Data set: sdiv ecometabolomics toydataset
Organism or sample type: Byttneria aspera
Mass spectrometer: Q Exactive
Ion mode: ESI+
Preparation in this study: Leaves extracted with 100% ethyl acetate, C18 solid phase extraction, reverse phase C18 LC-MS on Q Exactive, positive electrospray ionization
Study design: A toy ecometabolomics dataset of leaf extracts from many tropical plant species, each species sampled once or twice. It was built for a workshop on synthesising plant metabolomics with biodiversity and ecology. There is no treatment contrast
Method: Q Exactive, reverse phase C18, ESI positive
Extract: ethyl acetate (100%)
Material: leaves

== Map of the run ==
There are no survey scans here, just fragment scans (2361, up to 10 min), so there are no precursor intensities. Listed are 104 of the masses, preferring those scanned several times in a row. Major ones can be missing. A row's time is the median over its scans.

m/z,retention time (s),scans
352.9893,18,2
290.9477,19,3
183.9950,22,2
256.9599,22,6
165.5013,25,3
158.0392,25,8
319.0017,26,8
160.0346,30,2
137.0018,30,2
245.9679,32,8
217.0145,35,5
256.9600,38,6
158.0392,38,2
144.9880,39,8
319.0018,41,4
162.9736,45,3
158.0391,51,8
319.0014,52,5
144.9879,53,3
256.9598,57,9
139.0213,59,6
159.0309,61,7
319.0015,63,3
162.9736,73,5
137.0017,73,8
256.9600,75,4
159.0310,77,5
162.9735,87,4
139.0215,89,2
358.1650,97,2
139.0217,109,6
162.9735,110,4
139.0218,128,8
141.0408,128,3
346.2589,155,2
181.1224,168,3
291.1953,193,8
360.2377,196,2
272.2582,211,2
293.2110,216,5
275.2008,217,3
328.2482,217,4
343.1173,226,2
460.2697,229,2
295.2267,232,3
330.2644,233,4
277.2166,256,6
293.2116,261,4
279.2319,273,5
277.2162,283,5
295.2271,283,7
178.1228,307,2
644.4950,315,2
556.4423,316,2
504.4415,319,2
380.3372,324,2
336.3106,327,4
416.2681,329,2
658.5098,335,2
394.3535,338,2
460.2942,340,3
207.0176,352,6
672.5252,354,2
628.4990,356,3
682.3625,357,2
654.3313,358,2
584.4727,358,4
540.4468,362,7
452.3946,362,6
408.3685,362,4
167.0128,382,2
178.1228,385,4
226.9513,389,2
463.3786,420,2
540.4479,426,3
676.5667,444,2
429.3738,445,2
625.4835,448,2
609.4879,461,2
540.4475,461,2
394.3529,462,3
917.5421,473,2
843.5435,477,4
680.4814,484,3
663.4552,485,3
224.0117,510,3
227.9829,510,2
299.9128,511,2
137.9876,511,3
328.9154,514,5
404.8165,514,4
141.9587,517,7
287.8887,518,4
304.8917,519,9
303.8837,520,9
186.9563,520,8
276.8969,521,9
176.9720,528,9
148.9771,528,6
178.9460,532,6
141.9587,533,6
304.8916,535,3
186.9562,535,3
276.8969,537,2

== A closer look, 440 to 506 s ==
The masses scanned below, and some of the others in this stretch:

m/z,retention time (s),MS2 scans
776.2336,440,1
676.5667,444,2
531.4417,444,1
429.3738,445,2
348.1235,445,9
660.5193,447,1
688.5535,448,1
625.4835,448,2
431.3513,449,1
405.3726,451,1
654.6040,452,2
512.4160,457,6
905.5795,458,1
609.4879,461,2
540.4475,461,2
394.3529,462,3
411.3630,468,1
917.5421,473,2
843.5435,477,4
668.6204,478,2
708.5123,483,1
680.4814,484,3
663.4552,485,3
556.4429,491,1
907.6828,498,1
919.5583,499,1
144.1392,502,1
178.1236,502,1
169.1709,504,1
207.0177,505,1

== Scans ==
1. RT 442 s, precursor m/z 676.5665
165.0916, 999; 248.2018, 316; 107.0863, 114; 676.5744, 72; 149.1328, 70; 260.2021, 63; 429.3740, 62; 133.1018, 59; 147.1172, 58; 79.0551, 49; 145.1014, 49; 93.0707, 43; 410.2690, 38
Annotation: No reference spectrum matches. Tentative formulas, best first: C45H74NO3+ 0.42; C38H79NO6P+ 0.27.

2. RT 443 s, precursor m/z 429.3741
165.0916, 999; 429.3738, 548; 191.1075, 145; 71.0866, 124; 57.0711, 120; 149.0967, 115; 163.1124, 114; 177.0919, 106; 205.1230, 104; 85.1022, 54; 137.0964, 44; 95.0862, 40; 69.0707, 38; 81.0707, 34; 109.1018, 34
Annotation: Composition C29H49O2+; not identified further. Estimated probability 0.99.
Annotated peaks: 57.0711 C4H9+ | 71.0866 C5H11+ | 85.1022 C6H13+ | 137.0964 C9H13O+ | 149.0967 C10H13O+ | 163.1124 C11H15O+ | 165.0916 C10H13O2+ | 177.0919 C11H13O2+ | 191.1075 C12H15O2+ | 205.1230 C13H17O2+ | 429.3738 precursor
Structure candidates, most likely first: 0.12 Cc1c(C)c2c(c(C)c1O)C=CC(C)(CCCC(C)CCCC(C)CCCC(C)C)O2 as [M+H]+ | 0.09 Tocopherylquinone, CC1=C(C)C(=O)C(CCC(C)(O)CCCC(C)CCCC(C)CCCC(C)C)=C(C)C1=O as [M+H-H2O]+ | 0.04 Cc1c(C)c2c(c(C)c1O)CCC(C)(CCCC(C)CCCC(C)CCCC(C)(C)O)O2 as [M+H-H2O]+ | 0.03 13-hydroxy-alpha-tocopherol, Cc1c(C)c2c(c(C)c1O)CCC(C)(CCCC(C)CCCC(C)CCCC(C)CO)O2 as [M+H-H2O]+ | 0.72 none of these

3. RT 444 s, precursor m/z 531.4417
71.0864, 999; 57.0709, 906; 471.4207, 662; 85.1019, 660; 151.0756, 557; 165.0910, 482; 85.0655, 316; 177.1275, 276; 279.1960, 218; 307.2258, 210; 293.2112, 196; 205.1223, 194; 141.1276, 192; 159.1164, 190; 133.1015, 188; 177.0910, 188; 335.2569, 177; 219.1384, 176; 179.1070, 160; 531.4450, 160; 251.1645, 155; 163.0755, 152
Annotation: Ion formula probably C34H59O4+. Estimated probability 0.87.
Annotated peaks: 57.0709 C4H9+ | 71.0864 C5H11+ | 85.0655 C5H9O+ | 85.1019 C6H13+ | 133.1015 C10H13+ | 141.1276 C9H17O+ | 151.0756 C9H11O2+ | 159.1164 C12H15+ | 163.0755 C10H11O2+ | 165.0910 C10H13O2+ | 177.0910 C11H13O2+ | 177.1275 C12H17O+ | 179.1070 C11H15O2+ | 205.1223 C13H17O2+ | 219.1384 C14H19O2+ | 251.1645 C15H23O3+ | 279.1960 C17H27O3+ | 293.2112 C18H29O3+ | 307.2258 C19H31O3+ | 335.2569 C21H35O3+ (loss of C13H24O) | 471.4207 C32H55O2+ (loss of C2H4O2) | 531.4450 precursor

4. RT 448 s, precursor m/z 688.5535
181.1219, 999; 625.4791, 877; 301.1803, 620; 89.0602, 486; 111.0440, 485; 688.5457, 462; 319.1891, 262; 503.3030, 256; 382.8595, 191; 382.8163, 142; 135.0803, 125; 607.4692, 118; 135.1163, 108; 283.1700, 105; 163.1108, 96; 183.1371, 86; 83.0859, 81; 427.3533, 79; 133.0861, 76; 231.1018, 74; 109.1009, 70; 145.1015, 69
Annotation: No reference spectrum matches. No formula scored well.

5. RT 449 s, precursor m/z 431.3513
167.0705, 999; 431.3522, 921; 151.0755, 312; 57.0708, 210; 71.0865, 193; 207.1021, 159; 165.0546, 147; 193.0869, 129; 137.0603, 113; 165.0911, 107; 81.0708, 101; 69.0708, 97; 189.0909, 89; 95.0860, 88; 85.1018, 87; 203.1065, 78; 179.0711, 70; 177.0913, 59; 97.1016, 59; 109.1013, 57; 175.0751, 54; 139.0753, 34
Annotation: Composition C28H47O3+; not identified further. Estimated probability 0.99. Likely class: Prenol lipids.
Annotated peaks: 57.0708 C4H9+ | 69.0708 C5H9+ | 71.0865 C5H11+ | 81.0708 C6H9+ | 85.1018 C6H13+ | 95.0860 C7H11+ | 97.1016 C7H13+ | 109.1013 C8H13+ | 137.0603 C8H9O2+ | 151.0755 C9H11O2+ | 165.0546 C9H9O3+ | 165.0911 C10H13O2+ | 167.0705 C9H11O3+ | 175.0751 C11H11O2+ | 177.0913 C11H13O2+ | 179.0711 C10H11O3+ | 189.0909 C12H13O2+ | 193.0869 C11H13O3+ | 203.1065 C13H15O2+ | 207.1021 C12H15O3+ | 431.3522 precursor

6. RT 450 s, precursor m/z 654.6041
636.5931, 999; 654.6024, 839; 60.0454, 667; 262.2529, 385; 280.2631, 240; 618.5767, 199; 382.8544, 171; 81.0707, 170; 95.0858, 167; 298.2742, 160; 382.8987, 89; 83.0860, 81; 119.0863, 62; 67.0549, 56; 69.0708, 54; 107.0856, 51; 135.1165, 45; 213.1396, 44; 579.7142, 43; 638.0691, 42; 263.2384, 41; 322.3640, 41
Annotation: Ion C40H80NO5+, likely [M+H]+ of C40H79NO5; structure open. Estimated probability 0.96. Likely class: Sphingolipids.
Annotated peaks: 60.0454 C2H6NO+ | 67.0549 C5H7+ | 69.0708 C5H9+ | 81.0707 C6H9+ | 83.0860 C6H11+ | 95.0858 C7H11+ | 107.0856 C8H11+ | 119.0863 C9H11+ | 135.1165 C10H15+ | 262.2529 C18H32N+ | 263.2384 C18H31O+ | 280.2631 C18H34NO+ | 298.2742 C18H36NO2+ | 636.5931 C40H78NO4+ (loss of H2O) | 654.6024 precursor

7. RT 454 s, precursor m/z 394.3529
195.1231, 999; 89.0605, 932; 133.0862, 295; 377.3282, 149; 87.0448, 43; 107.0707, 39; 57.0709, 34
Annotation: Ion C21H48NO5+, likely [M+NH4]+ of C21H44O5; structure open. Estimated probability 0.95.
Annotated peaks: 87.0448 C4H7O2+ | 195.1231 C8H19O5+ (loss of C13H29N) | 377.3282 C21H45O5+ (loss of NH3)

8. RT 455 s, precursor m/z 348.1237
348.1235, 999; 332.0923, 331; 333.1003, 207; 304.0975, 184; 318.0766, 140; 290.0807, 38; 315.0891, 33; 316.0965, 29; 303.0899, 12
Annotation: Putatively Chelerythrine (C21H18NO4, [M]+): c1c2c(cc3ccc4c5ccc(OC)c(OC)c5c[n+](C)c4c13)OCO2.
Annotated peaks: 290.0807 C18H12NO3+ (loss of C3H6O) | 304.0975 C19H14NO3+ (loss of C2H4O) | 315.0891 C20H13NO3+• | 316.0965 C20H14NO3+ (loss of CH4O) | 318.0766 C19H12NO4+ (loss of C2H6) | 332.0923 C20H14NO4+ (loss of CH4) | 333.1003 C20H15NO4+• | 348.1235 precursor

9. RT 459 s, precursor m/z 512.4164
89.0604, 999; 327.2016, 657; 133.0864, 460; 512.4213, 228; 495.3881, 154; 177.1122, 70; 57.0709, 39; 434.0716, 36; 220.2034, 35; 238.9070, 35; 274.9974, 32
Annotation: Ion C26H58NO8+, likely [M+NH4]+ of C26H54O8; structure open. Estimated probability 0.94.
Annotated peaks: 89.0604 C4H9O2+ | 133.0864 C6H13O3+ | 177.1122 C8H17O4+ | 327.2016 C14H31O8+ (loss of C12H27N) | 495.3881 C26H55O8+ (loss of NH3) | 512.4213 precursor

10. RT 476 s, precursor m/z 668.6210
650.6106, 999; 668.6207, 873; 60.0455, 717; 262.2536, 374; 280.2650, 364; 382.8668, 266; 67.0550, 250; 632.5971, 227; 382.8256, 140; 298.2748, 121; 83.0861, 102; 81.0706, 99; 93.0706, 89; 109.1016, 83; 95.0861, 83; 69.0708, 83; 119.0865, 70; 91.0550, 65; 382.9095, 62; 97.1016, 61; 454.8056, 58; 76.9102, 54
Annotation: Formula only (level 4): C41H81NO5, [M+H]+.
Annotated peaks: 60.0455 C2H6NO+ | 67.0550 C5H7+ | 69.0708 C5H9+ | 81.0706 C6H9+ | 83.0861 C6H11+ | 91.0550 C7H7+ | 93.0706 C7H9+ | 95.0861 C7H11+ | 97.1016 C7H13+ | 109.1016 C8H13+ | 119.0865 C9H11+ | 262.2536 C18H32N+ | 280.2650 C18H34NO+ | 298.2748 C18H36NO2+ | 632.5971 C41H78NO3+ (loss of 2 H2O) | 650.6106 C41H80NO4+ (loss of H2O) | 668.6207 precursor

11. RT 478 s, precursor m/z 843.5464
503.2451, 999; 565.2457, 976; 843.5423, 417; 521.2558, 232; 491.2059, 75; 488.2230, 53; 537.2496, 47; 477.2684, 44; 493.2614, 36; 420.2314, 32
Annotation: Ion C53H71N4O5+, likely [M+H]+ of C53H70N4O5; structure open. Estimated probability 0.79.
Annotated peaks: 477.2684 C31H33N4O+ | 488.2230 C33H30NO3+ | 491.2059 C30H27N4O3+ | 503.2451 C32H31N4O2+ | 521.2558 C32H33N4O3+ | 537.2496 C32H33N4O4+ | 565.2457 C33H33N4O5+ | 843.5423 precursor
Structure candidates for C53H70N4O5 [M+H]+, most likely first: 0.39 Aristophyll-C, C=Cc1c(C)c2cc3nc(c4c5[nH]c(cc6nc(cc1[nH]2)C(C)=C6CC)c(C)c5C(=O)OC4=O)C(CCC(=O)OCC=C(C)CCCC(C)CCCC(C)CCCC(C)C)C3C | 0.05 C=CC1=C(C)c2cc3[nH]c(c4c5[nH]c(cc6nc(cc1n2)C(C)=C6CC)c(C)c5C(=O)OC4=O)C(CCC(=O)OCC(C)=CCCC(C)CCCC(C)CCCC(C)CC)C3C | 0.56 none of these

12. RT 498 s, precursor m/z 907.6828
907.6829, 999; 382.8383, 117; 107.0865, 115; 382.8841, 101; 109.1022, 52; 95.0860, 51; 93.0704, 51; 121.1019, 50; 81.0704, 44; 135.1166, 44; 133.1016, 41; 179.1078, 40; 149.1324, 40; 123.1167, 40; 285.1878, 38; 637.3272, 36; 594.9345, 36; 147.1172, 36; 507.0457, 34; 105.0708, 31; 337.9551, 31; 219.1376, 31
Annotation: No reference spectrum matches. No formula scored well.

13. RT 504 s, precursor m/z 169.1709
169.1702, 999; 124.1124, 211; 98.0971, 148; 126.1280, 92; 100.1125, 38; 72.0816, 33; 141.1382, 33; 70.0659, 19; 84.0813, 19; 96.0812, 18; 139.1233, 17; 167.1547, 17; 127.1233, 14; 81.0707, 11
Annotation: Ion C10H21N2+, likely [M+H]+ of C10H20N2; structure open. Estimated probability 0.88.
Annotated peaks: 70.0659 C4H8N+ (loss of C6H13N) | 72.0816 C4H10N+ (loss of C6H11N) | 81.0707 C6H9+ (loss of C4H12N2) | 84.0813 C5H10N+ (loss of C5H11N) | 96.0812 C6H10N+ (loss of C4H11N) | 98.0971 C6H12N+ (loss of C4H9N) | 100.1125 C6H14N+ (loss of C4H7N) | 124.1124 C8H14N+ (loss of C2H7N) | 126.1280 C8H16N+ (loss of C2H5N) | 127.1233 C7H15N2+ (loss of C3H6) | 139.1233 C8H15N2+ (loss of C2H6) | 141.1382 C8H17N2+ (loss of C2H4) | 169.1702 precursor

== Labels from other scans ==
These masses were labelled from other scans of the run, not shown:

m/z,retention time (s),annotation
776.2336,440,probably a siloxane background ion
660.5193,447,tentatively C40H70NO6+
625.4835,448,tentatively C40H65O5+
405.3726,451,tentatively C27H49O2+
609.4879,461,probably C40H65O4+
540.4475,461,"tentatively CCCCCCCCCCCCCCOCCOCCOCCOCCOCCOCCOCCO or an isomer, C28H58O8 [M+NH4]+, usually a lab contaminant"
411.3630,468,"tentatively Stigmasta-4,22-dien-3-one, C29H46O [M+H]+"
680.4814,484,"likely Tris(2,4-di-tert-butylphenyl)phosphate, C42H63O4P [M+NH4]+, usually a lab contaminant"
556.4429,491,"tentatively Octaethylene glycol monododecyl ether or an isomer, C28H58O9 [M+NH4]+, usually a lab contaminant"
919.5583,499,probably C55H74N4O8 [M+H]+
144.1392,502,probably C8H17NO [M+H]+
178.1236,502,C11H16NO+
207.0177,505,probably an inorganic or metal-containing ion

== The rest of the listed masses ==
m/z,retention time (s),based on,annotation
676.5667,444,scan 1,no label
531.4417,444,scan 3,tentatively C34H59O4+
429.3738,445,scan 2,C29H49O2+
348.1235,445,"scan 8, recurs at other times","putatively Chelerythrine, C21H18NO4 [M]+ (perhaps background, or a peak's tail)"
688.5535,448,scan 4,no label
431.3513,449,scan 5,C28H47O3+
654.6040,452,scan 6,probably C40H79NO5 [M+H]+
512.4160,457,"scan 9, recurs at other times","probably C26H54O8 [M+NH4]+ (perhaps background, or a peak's tail)"
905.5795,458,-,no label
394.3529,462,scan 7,probably C21H44O5 [M+NH4]+
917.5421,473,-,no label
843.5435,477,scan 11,probably C53H70N4O5 [M+H]+
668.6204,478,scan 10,probably C41H81NO5 [M+H]+
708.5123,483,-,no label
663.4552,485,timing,"probably [M+H]+ of the molecule that gives 680.4814 (likely Tris(2,4-di-tert-butylphenyl)phosphate), usually a lab contaminant"
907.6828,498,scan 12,no label
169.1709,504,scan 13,probably C10H20N2 [M+H]+

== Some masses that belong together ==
- At 484 s, 2 masses probably come from one molecule, likely Tris(2,4-di-tert-butylphenyl)phosphate (C42H63O4P), usually a lab contaminant: 680.4814 [M+NH4]+ and 663.4552 [M+H]+.